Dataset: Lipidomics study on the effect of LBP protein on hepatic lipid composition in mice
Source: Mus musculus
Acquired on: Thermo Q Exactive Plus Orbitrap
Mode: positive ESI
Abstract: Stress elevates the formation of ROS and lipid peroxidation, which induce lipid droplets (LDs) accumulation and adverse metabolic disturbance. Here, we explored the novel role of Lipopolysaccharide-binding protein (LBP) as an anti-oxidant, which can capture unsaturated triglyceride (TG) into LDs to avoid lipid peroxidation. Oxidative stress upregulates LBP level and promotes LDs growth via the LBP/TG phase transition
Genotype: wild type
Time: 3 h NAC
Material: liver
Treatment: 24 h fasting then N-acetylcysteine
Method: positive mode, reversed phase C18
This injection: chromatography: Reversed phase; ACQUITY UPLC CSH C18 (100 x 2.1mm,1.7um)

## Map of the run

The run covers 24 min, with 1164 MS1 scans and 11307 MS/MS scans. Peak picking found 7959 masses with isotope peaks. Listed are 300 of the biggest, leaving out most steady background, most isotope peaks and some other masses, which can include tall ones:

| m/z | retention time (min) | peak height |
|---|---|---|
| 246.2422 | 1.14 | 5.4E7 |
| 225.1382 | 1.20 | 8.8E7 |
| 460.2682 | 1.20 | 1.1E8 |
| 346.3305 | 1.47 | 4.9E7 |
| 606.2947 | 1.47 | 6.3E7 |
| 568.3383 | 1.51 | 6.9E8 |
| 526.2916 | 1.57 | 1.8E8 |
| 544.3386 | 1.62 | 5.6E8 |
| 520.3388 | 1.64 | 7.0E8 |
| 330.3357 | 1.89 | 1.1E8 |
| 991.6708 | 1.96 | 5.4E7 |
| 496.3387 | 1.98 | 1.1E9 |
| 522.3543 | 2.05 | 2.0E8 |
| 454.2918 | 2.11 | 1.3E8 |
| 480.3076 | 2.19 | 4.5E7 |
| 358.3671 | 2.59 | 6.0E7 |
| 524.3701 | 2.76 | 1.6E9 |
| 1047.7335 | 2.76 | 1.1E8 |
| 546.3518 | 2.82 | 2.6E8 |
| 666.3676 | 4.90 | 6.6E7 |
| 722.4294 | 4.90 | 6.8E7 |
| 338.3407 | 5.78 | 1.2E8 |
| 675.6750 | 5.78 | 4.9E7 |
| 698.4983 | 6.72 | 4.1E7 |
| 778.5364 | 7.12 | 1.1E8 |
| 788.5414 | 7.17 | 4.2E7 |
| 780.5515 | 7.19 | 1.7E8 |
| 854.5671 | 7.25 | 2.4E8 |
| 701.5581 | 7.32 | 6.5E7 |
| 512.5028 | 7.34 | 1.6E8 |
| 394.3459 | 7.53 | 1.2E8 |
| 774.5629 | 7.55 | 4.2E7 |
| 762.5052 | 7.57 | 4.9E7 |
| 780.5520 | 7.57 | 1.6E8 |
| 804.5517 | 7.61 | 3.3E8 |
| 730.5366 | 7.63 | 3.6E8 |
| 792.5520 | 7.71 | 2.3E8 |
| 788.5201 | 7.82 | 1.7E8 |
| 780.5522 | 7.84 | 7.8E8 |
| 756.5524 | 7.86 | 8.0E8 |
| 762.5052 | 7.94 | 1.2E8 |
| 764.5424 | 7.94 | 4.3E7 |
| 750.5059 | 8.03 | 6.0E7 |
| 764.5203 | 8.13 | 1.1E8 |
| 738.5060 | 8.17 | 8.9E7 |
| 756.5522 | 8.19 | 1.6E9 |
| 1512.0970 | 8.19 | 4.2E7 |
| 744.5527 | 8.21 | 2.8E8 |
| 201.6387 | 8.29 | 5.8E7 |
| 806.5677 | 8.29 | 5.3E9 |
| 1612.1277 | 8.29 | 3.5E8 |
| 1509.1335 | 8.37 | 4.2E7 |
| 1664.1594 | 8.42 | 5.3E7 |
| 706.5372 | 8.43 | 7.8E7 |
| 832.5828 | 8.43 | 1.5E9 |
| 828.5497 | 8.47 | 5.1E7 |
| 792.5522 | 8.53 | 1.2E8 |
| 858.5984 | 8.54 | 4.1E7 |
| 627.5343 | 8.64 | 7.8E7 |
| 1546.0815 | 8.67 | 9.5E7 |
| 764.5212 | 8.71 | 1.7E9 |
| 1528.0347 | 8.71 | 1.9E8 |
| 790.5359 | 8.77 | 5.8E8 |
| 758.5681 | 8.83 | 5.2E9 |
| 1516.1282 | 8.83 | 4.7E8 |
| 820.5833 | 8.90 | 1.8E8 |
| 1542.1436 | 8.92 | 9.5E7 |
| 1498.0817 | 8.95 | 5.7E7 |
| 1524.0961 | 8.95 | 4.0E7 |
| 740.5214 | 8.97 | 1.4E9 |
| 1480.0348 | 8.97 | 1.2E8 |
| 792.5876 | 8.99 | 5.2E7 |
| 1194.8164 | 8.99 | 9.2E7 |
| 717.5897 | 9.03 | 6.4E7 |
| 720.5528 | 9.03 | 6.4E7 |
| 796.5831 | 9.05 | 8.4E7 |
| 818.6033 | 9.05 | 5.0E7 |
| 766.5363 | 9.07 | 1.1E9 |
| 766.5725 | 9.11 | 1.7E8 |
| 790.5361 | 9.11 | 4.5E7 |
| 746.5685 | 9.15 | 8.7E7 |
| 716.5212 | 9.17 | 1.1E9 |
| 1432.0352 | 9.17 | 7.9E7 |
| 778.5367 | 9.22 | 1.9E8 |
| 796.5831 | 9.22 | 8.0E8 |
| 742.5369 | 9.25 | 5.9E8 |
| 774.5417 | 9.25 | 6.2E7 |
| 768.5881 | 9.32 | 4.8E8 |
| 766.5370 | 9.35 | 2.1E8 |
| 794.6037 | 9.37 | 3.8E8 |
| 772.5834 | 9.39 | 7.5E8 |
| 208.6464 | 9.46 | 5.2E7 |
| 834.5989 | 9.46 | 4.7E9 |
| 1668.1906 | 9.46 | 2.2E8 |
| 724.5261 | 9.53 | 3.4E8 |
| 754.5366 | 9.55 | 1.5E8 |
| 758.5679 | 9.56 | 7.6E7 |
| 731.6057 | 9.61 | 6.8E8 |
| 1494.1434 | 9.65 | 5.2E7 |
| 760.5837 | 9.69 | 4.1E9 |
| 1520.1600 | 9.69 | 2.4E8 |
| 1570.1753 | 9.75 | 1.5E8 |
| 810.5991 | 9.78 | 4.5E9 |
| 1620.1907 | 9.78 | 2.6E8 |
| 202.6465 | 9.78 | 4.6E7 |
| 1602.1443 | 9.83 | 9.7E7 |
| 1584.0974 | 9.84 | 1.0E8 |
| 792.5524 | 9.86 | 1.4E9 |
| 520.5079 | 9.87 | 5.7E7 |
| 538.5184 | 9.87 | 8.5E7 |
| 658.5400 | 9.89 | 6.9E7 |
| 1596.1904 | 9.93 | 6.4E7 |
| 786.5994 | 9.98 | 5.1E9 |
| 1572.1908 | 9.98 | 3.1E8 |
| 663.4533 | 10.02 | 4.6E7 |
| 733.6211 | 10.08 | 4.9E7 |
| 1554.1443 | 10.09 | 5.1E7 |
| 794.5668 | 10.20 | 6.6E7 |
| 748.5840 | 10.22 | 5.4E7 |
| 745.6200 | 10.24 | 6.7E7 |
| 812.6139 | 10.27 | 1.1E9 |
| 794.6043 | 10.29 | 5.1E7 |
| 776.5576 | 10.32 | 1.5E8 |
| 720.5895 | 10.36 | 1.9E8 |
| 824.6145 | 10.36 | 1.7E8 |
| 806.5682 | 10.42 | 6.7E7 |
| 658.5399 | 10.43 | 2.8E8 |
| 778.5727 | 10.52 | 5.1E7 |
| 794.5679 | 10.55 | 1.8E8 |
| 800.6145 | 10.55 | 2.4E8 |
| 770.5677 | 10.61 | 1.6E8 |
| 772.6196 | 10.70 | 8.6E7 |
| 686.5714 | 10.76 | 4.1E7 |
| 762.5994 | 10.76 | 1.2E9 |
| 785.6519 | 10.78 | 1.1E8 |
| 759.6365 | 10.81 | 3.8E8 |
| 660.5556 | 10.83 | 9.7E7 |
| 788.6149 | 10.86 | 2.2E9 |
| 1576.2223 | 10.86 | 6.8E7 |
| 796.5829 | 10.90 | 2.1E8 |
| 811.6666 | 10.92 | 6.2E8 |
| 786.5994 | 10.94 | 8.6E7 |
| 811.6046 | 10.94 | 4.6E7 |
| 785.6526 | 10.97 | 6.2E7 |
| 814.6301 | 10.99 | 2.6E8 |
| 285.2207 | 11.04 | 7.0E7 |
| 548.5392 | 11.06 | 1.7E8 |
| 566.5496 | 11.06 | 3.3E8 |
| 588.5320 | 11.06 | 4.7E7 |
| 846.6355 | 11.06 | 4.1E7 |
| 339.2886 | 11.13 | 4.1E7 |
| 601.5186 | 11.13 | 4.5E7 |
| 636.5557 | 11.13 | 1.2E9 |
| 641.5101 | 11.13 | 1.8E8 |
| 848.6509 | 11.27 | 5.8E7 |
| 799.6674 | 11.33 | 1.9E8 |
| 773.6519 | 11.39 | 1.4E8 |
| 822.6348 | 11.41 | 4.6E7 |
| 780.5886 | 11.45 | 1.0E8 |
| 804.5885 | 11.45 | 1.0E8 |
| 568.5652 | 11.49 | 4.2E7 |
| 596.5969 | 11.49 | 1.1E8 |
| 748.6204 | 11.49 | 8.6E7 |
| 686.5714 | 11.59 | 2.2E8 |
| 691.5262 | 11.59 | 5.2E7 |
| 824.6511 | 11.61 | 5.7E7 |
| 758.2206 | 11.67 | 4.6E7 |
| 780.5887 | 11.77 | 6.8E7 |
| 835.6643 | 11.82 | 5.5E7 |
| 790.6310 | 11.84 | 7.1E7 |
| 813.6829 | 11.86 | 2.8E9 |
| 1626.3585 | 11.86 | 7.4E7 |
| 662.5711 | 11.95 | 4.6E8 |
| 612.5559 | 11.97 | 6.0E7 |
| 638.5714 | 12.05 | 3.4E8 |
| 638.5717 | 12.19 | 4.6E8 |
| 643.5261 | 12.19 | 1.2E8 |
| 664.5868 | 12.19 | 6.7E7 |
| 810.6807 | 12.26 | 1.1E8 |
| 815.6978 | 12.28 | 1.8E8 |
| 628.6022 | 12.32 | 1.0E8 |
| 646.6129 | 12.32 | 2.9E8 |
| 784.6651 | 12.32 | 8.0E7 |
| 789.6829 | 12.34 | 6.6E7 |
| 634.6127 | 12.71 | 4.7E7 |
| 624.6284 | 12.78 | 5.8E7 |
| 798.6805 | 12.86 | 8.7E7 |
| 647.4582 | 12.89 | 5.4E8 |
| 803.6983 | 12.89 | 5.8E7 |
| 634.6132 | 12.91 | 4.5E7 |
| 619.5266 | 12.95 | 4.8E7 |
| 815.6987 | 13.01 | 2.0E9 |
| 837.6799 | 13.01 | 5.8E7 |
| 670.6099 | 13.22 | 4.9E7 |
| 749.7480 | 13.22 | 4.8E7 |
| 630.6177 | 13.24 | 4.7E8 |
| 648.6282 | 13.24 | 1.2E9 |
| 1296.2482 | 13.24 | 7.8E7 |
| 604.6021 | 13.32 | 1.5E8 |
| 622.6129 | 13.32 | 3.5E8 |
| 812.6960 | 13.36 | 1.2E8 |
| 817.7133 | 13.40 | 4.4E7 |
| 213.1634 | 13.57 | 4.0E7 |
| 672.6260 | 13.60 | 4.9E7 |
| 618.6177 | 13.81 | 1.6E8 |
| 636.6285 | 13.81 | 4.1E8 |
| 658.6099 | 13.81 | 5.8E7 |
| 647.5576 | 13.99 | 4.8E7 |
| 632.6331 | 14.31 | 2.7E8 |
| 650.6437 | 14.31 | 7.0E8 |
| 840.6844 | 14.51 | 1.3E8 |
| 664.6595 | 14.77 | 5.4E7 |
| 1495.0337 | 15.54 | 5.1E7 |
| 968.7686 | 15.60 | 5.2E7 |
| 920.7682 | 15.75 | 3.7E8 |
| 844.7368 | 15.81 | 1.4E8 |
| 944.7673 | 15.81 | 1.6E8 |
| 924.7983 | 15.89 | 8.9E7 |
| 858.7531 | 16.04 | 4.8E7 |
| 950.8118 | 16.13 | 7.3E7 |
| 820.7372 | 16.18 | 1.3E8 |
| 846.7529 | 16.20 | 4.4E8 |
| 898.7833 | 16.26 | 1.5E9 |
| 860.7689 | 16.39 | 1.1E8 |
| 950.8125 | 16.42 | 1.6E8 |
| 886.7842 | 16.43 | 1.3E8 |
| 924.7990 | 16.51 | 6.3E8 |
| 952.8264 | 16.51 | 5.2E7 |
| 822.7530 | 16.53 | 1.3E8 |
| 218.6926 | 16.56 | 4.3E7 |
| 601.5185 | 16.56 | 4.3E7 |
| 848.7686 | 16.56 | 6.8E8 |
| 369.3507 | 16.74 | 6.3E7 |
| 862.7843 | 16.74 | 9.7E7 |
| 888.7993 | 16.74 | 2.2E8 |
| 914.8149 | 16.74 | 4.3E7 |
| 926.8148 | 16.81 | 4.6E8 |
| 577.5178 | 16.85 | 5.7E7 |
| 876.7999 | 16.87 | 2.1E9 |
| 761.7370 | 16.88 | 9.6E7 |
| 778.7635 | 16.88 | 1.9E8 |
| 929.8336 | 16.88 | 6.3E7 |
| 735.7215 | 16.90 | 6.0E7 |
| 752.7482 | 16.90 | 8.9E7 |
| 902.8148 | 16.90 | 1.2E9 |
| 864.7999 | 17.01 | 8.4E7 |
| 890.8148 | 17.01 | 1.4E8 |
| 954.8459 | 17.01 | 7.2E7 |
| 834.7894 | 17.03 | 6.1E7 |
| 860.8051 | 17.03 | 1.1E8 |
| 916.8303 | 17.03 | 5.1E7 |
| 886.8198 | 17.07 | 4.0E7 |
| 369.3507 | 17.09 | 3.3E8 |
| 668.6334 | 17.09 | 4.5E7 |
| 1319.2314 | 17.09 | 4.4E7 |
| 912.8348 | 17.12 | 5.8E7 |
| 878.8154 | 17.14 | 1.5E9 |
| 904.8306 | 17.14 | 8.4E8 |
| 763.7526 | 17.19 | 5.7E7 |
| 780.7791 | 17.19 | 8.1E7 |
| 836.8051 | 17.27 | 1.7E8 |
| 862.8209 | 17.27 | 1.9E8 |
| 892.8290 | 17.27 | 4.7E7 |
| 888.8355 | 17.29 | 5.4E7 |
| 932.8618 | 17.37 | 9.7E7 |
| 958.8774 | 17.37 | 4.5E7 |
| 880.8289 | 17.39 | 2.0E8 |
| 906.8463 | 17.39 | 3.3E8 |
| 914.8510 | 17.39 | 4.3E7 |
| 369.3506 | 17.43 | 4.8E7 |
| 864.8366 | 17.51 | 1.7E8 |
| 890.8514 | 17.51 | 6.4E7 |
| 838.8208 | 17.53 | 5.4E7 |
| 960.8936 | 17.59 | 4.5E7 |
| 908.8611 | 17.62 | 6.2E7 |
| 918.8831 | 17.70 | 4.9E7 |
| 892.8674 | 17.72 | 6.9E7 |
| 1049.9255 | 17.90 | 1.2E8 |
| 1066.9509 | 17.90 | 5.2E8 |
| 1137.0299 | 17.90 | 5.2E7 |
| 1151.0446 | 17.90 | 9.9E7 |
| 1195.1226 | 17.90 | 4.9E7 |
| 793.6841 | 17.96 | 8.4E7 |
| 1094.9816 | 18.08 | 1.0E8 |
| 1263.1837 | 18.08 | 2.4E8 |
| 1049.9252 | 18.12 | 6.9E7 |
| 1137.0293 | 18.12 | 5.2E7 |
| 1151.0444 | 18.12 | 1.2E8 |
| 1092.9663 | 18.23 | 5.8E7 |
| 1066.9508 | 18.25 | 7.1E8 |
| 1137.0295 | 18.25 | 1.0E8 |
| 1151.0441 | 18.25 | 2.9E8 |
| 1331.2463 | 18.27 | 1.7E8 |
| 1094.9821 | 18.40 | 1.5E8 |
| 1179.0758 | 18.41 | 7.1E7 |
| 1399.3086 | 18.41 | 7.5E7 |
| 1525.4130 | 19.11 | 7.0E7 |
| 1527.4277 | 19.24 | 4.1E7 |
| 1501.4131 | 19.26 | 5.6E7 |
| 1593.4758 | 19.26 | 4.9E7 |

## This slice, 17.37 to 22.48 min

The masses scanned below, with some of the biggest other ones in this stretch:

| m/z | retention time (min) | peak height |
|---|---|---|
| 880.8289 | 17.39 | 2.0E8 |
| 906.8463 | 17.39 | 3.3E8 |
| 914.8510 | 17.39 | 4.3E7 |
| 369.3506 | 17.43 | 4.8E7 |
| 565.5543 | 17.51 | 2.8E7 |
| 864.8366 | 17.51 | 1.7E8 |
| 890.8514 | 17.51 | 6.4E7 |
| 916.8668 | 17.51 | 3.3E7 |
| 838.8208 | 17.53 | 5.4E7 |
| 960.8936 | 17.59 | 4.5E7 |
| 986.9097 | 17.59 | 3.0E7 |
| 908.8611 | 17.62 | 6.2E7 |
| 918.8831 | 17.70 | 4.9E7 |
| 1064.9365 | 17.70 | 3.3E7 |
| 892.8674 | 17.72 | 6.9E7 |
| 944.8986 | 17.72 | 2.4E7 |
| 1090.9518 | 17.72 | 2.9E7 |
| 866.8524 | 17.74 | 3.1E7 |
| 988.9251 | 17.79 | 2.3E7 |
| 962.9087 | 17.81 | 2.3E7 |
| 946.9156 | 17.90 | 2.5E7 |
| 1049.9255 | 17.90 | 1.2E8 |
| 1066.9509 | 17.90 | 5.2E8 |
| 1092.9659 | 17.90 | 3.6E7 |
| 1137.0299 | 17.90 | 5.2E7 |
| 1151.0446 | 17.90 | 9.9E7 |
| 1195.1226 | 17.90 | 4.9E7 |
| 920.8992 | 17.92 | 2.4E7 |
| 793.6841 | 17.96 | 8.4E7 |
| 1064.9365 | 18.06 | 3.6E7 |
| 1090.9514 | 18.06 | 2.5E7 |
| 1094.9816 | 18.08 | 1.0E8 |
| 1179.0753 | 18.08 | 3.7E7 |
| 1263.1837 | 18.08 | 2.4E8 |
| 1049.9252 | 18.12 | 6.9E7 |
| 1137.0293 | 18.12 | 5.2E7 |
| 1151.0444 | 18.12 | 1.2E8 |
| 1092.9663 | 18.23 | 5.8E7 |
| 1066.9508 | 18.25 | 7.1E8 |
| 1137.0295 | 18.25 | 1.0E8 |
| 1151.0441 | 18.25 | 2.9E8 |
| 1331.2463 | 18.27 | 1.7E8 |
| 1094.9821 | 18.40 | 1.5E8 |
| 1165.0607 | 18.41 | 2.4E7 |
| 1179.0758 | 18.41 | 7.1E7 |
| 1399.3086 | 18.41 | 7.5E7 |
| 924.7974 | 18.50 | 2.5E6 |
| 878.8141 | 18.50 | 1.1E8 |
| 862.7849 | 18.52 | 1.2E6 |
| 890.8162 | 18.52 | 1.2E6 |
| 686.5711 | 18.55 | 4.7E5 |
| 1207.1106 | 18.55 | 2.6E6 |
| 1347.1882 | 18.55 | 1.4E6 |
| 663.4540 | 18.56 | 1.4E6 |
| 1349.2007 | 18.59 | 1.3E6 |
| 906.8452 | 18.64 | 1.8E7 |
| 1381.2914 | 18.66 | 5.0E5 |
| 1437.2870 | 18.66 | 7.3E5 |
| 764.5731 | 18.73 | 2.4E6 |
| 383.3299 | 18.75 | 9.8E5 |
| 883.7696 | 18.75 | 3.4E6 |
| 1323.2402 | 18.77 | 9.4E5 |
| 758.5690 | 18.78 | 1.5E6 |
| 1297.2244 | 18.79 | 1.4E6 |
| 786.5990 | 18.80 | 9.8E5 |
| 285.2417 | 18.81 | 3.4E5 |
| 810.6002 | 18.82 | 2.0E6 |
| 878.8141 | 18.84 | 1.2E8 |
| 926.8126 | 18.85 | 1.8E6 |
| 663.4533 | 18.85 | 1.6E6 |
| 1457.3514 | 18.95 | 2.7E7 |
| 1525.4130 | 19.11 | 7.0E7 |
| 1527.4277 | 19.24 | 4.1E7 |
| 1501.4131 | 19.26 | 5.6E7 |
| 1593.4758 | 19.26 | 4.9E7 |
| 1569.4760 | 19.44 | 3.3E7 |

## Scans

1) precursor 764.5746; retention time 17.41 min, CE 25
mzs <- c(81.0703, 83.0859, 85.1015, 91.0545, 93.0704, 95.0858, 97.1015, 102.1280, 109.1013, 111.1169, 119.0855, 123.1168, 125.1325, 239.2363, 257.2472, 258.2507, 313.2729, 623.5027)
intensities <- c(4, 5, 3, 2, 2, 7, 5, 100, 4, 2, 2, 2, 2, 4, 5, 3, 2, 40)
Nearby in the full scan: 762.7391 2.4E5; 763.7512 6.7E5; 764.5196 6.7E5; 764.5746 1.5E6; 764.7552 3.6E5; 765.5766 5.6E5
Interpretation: Low-mass fragments fit 102.1280 C6H16N+, 97.1015 C7H13+, 95.0858 C7H11+.

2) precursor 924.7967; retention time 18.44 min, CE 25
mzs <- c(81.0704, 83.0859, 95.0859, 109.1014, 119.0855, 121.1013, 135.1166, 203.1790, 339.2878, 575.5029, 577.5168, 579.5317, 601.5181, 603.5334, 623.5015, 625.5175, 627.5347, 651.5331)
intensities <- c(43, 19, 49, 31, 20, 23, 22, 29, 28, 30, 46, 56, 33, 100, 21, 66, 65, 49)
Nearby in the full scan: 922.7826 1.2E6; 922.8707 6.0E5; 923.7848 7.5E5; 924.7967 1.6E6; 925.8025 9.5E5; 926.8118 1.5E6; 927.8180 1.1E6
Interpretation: Level 3: TG 56:6 | C59H102O6 | [M+NH4]+.
Assigned peaks:
651.5331 = C43H71O4+
627.5347 = C41H71O4+
625.5175 = C41H69O4+
603.5334 = C39H71O4+
601.5181 = C39H69O4+
575.5029 = C37H67O4+
203.1790 = C15H23+
135.1166 = C10H15+
121.1013 = C9H13+
119.0855 = C9H11+
109.1014 = C8H13+
95.0859 = C7H11+
83.0859 = C6H11+
81.0704 = C6H9+

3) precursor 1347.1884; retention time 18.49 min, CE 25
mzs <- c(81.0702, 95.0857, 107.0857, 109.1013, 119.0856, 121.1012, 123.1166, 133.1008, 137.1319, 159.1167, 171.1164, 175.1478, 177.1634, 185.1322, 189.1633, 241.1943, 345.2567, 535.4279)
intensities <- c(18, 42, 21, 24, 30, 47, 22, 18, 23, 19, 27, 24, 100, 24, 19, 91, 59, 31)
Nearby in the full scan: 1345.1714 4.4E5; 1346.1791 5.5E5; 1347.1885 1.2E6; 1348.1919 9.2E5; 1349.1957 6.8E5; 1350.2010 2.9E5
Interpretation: Low-mass fragments fit 171.1164 C13H15+, 159.1167 C12H15+, 133.1008 C10H13+, 123.1166 C9H15+, 121.1012 C9H13+, 119.0856 C9H11+, 109.1013 C8H13+, 107.0857 C8H11+, 95.0857 C7H11+, 81.0702 C6H9+.

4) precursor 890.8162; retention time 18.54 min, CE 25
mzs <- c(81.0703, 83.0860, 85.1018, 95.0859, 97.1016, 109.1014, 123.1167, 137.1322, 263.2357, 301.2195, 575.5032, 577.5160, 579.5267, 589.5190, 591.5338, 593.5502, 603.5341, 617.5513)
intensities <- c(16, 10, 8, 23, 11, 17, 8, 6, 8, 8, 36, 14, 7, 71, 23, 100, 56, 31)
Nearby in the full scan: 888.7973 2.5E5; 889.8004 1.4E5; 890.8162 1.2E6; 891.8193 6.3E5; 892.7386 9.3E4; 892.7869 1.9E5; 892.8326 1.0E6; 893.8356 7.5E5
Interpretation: [M+NH4]+ of TG 53:2, C56H104O6 (rule-based lipid annotation). Only the total of carbons and double bonds is known.
Assigned peaks:
617.5513 = C40H73O4+
603.5341 = C39H71O4+
593.5502 = C38H73O4+
591.5338 = C38H71O4+
589.5190 = C38H69O4+
575.5032 = C37H67O4+
137.1322 = C10H17+
123.1167 = C9H15+
109.1014 = C8H13+
97.1016 = C7H13+
95.0859 = C7H11+
85.1018 = C6H13+
83.0860 = C6H11+
81.0703 = C6H9+

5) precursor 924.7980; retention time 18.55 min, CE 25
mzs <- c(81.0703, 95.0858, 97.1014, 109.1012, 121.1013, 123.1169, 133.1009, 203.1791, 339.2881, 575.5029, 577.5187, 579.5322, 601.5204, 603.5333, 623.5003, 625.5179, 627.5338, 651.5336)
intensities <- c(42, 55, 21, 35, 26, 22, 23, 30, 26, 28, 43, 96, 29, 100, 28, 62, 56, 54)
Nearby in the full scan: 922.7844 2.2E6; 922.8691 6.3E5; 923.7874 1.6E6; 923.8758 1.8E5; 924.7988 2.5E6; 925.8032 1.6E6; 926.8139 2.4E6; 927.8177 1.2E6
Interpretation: The ion is C59H106NO6+. (p = 0.98). Class: Glycerolipids.
Assigned peaks:
651.5336 = C43H71O4+
627.5338 = C41H71O4+
625.5179 = C41H69O4+
603.5333 = C39H71O4+
601.5204 = C39H69O4+
577.5187 = C37H69O4+
575.5029 = C37H67O4+
203.1791 = C15H23+
133.1009 = C10H13+
123.1169 = C9H15+
121.1013 = C9H13+
109.1012 = C8H13+
97.1014 = C7H13+
95.0858 = C7H11+
81.0703 = C6H9+

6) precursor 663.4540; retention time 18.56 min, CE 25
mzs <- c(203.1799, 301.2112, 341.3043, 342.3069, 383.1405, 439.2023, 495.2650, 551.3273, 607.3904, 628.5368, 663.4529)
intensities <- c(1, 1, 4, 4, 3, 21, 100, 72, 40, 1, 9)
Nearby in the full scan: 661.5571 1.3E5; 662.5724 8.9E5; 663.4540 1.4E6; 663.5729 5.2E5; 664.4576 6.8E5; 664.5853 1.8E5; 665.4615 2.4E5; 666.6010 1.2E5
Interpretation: Neutral formula C42H63O4P ([M+H]+); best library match Tris(2,4-di-tert-butylphenyl)phosphate, SMILES CC(C)(C)c1ccc(OP(=O)(Oc2ccc(C(C)(C)C)cc2C(C)(C)C)Oc2ccc(C(C)(C)C)cc2C(C)(C)C)c(C(C)(C)C)c1.
Assigned peaks:
663.4529 = C42H64O4P+ (precursor)
607.3904 = C38H56O4P+
551.3273 = C34H48O4P+
495.2650 = C30H40O4P+
439.2023 = C26H32O4P+
383.1405 = C22H24O4P+

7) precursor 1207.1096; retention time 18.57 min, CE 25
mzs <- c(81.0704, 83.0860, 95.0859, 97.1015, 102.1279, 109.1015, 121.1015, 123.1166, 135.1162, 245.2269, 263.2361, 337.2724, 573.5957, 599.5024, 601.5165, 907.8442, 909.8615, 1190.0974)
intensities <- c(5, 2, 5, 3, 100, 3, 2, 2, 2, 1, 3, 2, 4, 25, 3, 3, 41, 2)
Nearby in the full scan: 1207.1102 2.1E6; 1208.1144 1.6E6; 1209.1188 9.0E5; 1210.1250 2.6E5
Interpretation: Low-mass fragments fit 102.1279 C6H16N+, 81.0704 C6H9+.

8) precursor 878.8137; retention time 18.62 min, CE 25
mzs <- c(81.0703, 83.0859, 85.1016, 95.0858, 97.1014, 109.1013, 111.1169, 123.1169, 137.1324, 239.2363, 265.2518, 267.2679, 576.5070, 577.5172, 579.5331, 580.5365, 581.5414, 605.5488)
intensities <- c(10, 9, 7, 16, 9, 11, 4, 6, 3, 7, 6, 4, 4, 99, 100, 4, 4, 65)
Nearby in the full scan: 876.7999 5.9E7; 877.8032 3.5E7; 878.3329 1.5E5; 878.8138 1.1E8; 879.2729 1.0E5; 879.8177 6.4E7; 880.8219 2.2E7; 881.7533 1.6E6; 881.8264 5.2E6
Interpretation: [M+NH4]+ of TG 52:1, C55H104O6 (rule-based lipid annotation). Sum composition; the individual chains are not resolved.
Assigned peaks:
605.5488 = C39H73O4+
579.5331 = C37H71O4+
267.2679 = C18H35O+
239.2363 = C16H31O+
123.1169 = C9H15+
111.1169 = C8H15+
109.1013 = C8H13+
97.1014 = C7H13+
95.0858 = C7H11+
85.1016 = C6H13+
83.0859 = C6H11+
81.0703 = C6H9+

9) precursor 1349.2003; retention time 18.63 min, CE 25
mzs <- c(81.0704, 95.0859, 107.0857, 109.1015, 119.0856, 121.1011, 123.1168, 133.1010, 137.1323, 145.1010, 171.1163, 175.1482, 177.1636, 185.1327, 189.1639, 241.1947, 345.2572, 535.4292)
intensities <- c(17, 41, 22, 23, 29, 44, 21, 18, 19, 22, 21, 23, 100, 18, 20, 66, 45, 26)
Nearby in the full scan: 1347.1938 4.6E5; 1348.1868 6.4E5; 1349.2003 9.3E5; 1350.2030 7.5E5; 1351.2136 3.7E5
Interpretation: Low-mass fragments fit 171.1163 C13H15+, 145.1010 C11H13+, 137.1323 C10H17+, 133.1010 C10H13+, 123.1168 C9H15+, 121.1011 C9H13+, 119.0856 C9H11+, 109.1015 C8H13+, 107.0857 C8H11+, 95.0859 C7H11+, 81.0704 C6H9+.

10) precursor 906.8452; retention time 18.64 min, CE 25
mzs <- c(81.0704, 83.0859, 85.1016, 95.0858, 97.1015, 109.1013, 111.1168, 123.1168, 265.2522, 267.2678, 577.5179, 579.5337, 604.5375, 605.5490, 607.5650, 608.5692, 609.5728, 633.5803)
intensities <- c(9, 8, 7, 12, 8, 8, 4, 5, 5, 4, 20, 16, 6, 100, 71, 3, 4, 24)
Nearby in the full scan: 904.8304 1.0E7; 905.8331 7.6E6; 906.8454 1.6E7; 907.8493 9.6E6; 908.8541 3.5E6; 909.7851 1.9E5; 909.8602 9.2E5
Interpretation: triacylglycerol; TG 54:1; C57H108O6; [M+NH4]+.
Assigned peaks:
633.5803 = C41H77O4+
607.5650 = C39H75O4+
605.5490 = C39H73O4+
579.5337 = C37H71O4+
577.5179 = C37H69O4+
267.2678 = C18H35O+
265.2522 = C18H33O+
123.1168 = C9H15+
111.1168 = C8H15+
109.1013 = C8H13+
97.1015 = C7H13+
95.0858 = C7H11+
85.1016 = C6H13+
83.0859 = C6H11+
81.0704 = C6H9+

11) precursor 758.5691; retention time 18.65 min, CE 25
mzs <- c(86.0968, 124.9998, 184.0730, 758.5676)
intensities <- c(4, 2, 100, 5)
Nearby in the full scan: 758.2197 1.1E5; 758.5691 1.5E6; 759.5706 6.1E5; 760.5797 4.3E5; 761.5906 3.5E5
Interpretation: Lipid PC 34:2 (C42H80NO8P, [M+H]+); chains and positions are not fixed. (p = 0.99).
Assigned peaks:
758.5676 = C42H81NO8P+ (precursor)
184.0730 = C5H15NO4P+

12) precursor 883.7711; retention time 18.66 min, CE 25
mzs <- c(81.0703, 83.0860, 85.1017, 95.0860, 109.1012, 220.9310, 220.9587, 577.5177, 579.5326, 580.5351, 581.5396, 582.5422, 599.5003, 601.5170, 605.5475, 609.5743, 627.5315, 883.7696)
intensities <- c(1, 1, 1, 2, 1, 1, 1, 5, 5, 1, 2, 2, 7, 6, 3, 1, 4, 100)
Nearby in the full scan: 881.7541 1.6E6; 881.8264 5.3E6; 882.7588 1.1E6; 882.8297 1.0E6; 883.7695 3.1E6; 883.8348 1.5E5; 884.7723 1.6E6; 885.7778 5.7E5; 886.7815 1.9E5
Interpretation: C55H104NaO6+; most likely C55H104O6 as [M+Na]+. No structure assigned. (p = 0.98). Class: Glycerolipids.
Assigned peaks:
883.7696 = C55H104NaO6+ (precursor)
627.5315 = C39H72NaO4+
605.5475 = C37H74NaO4+
601.5170 = C37H70NaO4+
599.5003 = C37H68NaO4+
579.5326 = C35H72NaO4+
109.1012 = C8H13+
95.0860 = C7H11+
85.1017 = C6H13+
83.0860 = C6H11+
81.0703 = C6H9+

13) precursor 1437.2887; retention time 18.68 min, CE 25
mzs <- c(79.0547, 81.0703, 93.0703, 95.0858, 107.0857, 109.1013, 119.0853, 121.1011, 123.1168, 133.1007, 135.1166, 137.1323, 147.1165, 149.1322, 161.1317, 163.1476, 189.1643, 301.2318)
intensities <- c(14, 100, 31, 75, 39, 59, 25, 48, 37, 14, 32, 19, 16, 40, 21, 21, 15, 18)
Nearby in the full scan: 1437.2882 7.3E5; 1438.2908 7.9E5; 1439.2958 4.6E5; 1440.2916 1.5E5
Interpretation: Low-mass fragments fit 149.1322 C11H17+, 147.1165 C11H15+, 137.1323 C10H17+, 135.1166 C10H15+, 133.1007 C10H13+, 123.1168 C9H15+, 121.1011 C9H13+, 119.0853 C9H11+, 109.1013 C8H13+, 107.0857 C8H11+, 95.0858 C7H11+, 93.0703 C7H9+, 81.0703 C6H9+, 79.0547 C6H7+.

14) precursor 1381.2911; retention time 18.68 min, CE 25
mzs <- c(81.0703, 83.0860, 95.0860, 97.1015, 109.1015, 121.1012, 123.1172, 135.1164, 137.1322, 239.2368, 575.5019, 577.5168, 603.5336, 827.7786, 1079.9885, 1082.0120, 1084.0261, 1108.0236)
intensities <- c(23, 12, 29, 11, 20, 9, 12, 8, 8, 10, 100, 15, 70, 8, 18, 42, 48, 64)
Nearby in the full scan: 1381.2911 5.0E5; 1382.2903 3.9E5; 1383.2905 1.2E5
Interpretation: Low-mass fragments fit 137.1322 C10H17+, 135.1164 C10H15+, 123.1172 C9H15+, 121.1012 C9H13+, 109.1015 C8H13+, 97.1015 C7H13+, 95.0860 C7H11+, 83.0860 C6H11+, 81.0703 C6H9+.

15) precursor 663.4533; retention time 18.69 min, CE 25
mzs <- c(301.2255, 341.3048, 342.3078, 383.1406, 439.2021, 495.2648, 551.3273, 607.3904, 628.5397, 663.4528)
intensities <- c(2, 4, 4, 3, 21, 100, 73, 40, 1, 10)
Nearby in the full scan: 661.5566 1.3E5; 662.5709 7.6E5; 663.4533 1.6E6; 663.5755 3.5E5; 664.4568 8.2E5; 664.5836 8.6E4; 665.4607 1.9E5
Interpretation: Putatively Tris(2,4-di-tert-butylphenyl)phosphate (C42H63O4P, [M+H]+): c1(OP(=O)(Oc2ccc(C(C)(C)C)cc2C(C)(C)C)Oc2ccc(C(C)(C)C)cc2C(C)(C)C)ccc(C(C)(C)C)cc1C(C)(C)C.
Assigned peaks:
663.4528 = C42H64O4P+ (precursor)
607.3904 = C38H56O4P+
551.3273 = C34H48O4P+
495.2648 = C30H40O4P+
439.2021 = C26H32O4P+
383.1406 = C22H24O4P+

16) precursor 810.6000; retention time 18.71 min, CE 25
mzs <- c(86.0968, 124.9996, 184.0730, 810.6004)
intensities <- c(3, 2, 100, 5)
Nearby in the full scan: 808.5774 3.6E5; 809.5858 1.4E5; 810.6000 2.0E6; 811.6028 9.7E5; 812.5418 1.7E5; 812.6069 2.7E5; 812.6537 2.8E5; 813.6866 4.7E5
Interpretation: C46H85NO8P+; most likely C46H84NO8P as [M+H]+. No structure assigned. (p = 1.00).
Assigned peaks:
810.6004 = C46H85NO8P+ (precursor)
184.0730 = C5H15NO4P+

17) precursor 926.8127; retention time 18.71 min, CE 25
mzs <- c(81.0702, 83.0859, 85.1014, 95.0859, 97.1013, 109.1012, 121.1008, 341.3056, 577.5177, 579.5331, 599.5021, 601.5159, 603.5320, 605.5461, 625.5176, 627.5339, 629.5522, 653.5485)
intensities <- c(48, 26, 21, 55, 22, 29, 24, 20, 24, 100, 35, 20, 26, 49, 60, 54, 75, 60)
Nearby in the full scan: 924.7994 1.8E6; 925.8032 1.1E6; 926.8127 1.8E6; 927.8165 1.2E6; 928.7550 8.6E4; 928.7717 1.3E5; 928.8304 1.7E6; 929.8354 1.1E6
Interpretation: Level 3: TG 56:5 | C59H104O6 | [M+NH4]+.
Assigned peaks:
653.5485 = C43H73O4+
629.5522 = C41H73O4+
627.5339 = C41H71O4+
625.5176 = C41H69O4+
599.5021 = C39H67O4+
579.5331 = C37H71O4+
577.5177 = C37H69O4+
341.3056 = C21H41O3+
121.1008 = C9H13+
109.1012 = C8H13+
97.1013 = C7H13+
95.0859 = C7H11+
85.1014 = C6H13+
83.0859 = C6H11+
81.0702 = C6H9+

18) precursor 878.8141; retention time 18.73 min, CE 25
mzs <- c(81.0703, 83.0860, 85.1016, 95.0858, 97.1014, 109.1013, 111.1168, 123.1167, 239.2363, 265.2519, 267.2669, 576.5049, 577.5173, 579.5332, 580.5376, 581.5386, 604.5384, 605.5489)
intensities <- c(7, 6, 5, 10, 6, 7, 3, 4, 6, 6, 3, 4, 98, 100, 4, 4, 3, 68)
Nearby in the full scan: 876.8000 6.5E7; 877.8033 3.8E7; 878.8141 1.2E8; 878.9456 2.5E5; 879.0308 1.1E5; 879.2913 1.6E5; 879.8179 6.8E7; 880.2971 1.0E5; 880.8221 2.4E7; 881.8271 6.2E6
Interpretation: Lipid: TG 52:1 (C55H104O6, [M+NH4]+).
Assigned peaks:
605.5489 = C39H73O4+
579.5332 = C37H71O4+
265.2519 = C18H33O+
239.2363 = C16H31O+
109.1013 = C8H13+
97.1014 = C7H13+
95.0858 = C7H11+
85.1016 = C6H13+
83.0860 = C6H11+
81.0703 = C6H9+

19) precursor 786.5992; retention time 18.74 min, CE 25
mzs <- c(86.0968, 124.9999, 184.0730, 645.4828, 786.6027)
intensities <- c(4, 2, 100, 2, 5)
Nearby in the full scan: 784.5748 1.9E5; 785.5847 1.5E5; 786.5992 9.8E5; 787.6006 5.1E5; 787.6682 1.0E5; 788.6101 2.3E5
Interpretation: The ion is C44H85NO8P+. (p = 1.00).
Assigned peaks:
786.6027 = C44H85NO8P+ (precursor)
184.0730 = C5H15NO4P+

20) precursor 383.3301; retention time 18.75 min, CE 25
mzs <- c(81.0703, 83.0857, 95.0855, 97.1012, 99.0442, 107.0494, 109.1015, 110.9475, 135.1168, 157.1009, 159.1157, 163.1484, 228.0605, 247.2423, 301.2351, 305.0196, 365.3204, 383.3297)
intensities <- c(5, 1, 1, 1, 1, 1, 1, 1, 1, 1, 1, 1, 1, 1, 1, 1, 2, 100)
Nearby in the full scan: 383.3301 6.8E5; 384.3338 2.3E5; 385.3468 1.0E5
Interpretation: The ion is C27H43O+. (p = 1.00).
Assigned peaks:
383.3297 = C27H43O+ (precursor)
365.3204 = C27H41+
247.2423 = C18H31+
163.1484 = C12H19+
157.1009 = C12H13+
135.1168 = C10H15+
109.1015 = C8H13+
107.0494 = C7H7O+
97.1012 = C7H13+
95.0855 = C7H11+
83.0857 = C6H11+
81.0703 = C6H9+

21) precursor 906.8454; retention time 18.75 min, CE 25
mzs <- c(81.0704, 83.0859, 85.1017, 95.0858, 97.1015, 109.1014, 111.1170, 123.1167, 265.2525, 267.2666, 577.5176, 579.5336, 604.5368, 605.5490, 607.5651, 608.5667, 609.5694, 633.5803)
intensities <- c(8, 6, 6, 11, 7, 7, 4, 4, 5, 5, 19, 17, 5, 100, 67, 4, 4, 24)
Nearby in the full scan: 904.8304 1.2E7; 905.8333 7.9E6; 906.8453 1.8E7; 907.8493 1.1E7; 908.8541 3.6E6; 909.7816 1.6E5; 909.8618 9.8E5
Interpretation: [M+NH4]+ of TG 54:1, C57H108O6 (rule-based lipid annotation).
Assigned peaks:
633.5803 = C41H77O4+
607.5651 = C39H75O4+
605.5490 = C39H73O4+
579.5336 = C37H71O4+
577.5176 = C37H69O4+
265.2525 = C18H33O+
123.1167 = C9H15+
111.1170 = C8H15+
109.1014 = C8H13+
97.1015 = C7H13+
95.0858 = C7H11+
85.1017 = C6H13+
83.0859 = C6H11+
81.0704 = C6H9+

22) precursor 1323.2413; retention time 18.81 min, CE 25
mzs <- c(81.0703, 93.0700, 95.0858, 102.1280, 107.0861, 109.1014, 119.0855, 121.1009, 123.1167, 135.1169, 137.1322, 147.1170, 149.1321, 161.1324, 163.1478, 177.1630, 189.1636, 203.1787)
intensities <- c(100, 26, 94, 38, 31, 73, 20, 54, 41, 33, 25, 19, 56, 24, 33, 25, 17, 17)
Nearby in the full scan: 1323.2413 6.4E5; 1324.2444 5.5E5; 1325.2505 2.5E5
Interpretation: Low-mass fragments fit 163.1478 C12H19+, 161.1324 C12H17+, 149.1321 C11H17+, 147.1170 C11H15+, 137.1322 C10H17+, 135.1169 C10H15+, 123.1167 C9H15+, 121.1009 C9H13+, 119.0855 C9H11+, 109.1014 C8H13+, 107.0861 C8H11+, 102.1280 C6H16N+, 95.0858 C7H11+, 93.0700 C7H9+, 81.0703 C6H9+.

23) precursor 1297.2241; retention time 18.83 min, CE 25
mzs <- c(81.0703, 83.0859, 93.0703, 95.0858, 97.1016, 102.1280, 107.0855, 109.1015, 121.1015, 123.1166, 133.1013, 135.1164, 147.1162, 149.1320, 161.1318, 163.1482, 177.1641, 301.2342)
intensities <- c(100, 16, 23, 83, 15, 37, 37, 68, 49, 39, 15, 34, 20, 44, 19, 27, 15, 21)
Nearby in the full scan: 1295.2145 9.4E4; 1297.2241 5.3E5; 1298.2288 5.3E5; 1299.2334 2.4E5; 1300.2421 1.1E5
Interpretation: Low-mass fragments fit 163.1482 C12H19+, 149.1320 C11H17+, 135.1164 C10H15+, 133.1013 C10H13+, 123.1166 C9H15+, 121.1015 C9H13+, 109.1015 C8H13+, 107.0855 C8H11+, 102.1280 C6H16N+, 97.1016 C7H13+, 95.0858 C7H11+, 93.0703 C7H9+, 83.0859 C6H11+, 81.0703 C6H9+.

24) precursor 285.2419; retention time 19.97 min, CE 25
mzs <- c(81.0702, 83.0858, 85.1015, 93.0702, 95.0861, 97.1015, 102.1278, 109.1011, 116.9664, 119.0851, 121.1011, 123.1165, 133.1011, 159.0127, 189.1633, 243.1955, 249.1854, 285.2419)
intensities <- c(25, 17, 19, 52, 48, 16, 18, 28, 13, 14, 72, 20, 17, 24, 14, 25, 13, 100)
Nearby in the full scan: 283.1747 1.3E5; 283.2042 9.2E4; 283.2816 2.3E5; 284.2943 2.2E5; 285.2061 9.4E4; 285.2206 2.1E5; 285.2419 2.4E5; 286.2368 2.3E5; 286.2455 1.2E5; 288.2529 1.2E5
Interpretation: Losses from the precursor: C3H6 to 243.1955. Low-mass fragments fit 123.1165 C9H15+, 109.1011 C8H13+, 97.1015 C7H13+, 95.0861 C7H11+, 85.1015 C6H13+, 83.0858 C6H11+, 81.0702 C6H9+. The spectrum may be mixed.

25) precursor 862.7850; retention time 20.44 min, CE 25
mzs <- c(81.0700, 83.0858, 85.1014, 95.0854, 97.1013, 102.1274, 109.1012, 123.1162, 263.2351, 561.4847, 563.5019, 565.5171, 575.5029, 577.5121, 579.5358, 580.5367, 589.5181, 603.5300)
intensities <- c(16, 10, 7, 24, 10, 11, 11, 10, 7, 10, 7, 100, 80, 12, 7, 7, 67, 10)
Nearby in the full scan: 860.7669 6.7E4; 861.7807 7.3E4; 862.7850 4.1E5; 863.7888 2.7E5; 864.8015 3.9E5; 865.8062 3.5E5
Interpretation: The ion is C54H104NO6+. (p = 1.00).
Assigned peaks:
589.5181 = C38H69O4+
579.5358 = C37H71O4+
575.5029 = C37H67O4+
563.5019 = C36H67O4+
123.1162 = C9H15+
109.1012 = C8H13+
97.1013 = C7H13+
95.0854 = C7H11+
85.1014 = C6H13+
83.0858 = C6H11+
81.0700 = C6H9+

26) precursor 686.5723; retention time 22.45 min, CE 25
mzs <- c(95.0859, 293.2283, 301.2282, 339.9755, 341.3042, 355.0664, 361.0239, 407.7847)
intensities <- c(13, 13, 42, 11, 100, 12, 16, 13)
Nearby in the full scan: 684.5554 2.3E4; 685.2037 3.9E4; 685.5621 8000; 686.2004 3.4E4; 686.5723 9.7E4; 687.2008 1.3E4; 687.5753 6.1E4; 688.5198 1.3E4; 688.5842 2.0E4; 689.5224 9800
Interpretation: Best ion formula, uncertain: C43H76NO5+.
Assigned peaks:
341.3042 = C21H41O3+
293.2283 = C22H29+
95.0859 = C7H11+

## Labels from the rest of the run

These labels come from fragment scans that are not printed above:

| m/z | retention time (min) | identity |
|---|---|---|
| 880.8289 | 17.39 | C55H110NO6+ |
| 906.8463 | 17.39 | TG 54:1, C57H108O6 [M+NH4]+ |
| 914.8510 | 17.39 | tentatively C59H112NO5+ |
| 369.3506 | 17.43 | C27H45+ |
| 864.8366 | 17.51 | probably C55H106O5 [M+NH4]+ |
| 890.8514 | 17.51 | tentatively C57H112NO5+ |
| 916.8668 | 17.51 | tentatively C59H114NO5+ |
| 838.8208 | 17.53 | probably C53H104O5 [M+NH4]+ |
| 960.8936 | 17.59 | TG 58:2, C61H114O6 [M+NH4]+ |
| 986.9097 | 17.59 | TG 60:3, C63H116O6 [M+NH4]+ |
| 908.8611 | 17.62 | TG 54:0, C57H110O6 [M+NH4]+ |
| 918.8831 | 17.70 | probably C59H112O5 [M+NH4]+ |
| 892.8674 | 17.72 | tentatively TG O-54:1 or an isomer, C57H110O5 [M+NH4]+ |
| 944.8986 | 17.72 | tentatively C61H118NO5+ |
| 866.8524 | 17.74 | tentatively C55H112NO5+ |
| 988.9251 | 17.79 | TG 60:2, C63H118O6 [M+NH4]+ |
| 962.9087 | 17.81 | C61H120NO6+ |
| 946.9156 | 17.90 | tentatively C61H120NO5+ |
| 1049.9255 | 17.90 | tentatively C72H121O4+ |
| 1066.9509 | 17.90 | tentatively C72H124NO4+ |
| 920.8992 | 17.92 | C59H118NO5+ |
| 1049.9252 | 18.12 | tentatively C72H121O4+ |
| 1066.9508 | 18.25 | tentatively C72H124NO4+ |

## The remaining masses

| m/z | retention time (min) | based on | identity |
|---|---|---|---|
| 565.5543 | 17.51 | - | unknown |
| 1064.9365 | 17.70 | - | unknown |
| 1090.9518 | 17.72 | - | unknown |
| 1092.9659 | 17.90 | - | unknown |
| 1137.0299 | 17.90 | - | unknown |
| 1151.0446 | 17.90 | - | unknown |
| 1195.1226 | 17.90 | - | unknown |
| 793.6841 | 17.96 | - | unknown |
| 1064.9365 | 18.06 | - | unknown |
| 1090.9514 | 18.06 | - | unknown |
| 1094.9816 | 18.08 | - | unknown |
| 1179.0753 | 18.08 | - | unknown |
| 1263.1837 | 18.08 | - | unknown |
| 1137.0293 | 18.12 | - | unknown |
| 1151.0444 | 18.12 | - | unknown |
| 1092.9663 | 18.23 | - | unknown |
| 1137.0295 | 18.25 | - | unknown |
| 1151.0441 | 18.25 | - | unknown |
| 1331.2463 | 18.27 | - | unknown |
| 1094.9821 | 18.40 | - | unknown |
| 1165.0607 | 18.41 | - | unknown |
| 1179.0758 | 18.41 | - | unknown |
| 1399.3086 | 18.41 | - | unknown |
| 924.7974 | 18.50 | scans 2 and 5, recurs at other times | TG 56:6, C59H102O6 [M+NH4]+ (perhaps background, or a peak's tail) |
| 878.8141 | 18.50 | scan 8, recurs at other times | TG 52:1, C55H104O6 [M+NH4]+ (perhaps background, or a peak's tail) |
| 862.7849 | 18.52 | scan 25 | C54H104NO6+ |
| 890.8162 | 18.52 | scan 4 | TG 53:2, C56H104O6 [M+NH4]+ |
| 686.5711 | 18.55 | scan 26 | tentatively C43H76NO5+ |
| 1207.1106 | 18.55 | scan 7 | unknown |
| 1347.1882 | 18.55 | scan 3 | unknown |
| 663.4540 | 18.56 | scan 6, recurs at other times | putatively Tris(2,4-di-tert-butylphenyl)phosphate, C42H63O4P [M+H]+, usually a lab contaminant (perhaps background, or a peak's tail) |
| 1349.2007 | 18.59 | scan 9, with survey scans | probably an isotope peak of 1347.1882 |
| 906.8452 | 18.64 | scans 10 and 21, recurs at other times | TG 54:1, C57H108O6 [M+NH4]+ (perhaps background, or a peak's tail) |
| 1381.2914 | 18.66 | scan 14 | unknown |
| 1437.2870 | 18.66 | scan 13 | unknown |
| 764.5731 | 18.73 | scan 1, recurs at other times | unknown (perhaps background, or a peak's tail) |
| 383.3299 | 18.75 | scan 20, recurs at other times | C27H43O+ (perhaps background, or a peak's tail) |
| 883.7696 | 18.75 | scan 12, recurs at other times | probably C55H104O6 [M+Na]+ (perhaps background, or a peak's tail) |
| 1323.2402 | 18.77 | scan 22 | unknown |
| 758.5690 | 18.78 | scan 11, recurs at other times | PC 34:2, C42H80NO8P [M+H]+ (perhaps background, or a peak's tail) |
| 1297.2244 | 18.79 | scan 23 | unknown |
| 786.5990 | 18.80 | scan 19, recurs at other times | C44H85NO8P+ (perhaps background, or a peak's tail) |
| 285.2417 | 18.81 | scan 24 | unknown |
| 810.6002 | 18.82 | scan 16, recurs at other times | probably C46H84NO8P [M+H]+ (perhaps background, or a peak's tail) |
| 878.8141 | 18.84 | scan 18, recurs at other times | TG 52:1, C55H104O6 [M+NH4]+ (perhaps background, or a peak's tail) |
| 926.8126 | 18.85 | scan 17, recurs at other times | TG 56:5, C59H104O6 [M+NH4]+ (perhaps background, or a peak's tail) |
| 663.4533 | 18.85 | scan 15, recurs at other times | putatively Tris(2,4-di-tert-butylphenyl)phosphate, C42H63O4P [M+H]+, usually a lab contaminant (perhaps background, or a peak's tail) |
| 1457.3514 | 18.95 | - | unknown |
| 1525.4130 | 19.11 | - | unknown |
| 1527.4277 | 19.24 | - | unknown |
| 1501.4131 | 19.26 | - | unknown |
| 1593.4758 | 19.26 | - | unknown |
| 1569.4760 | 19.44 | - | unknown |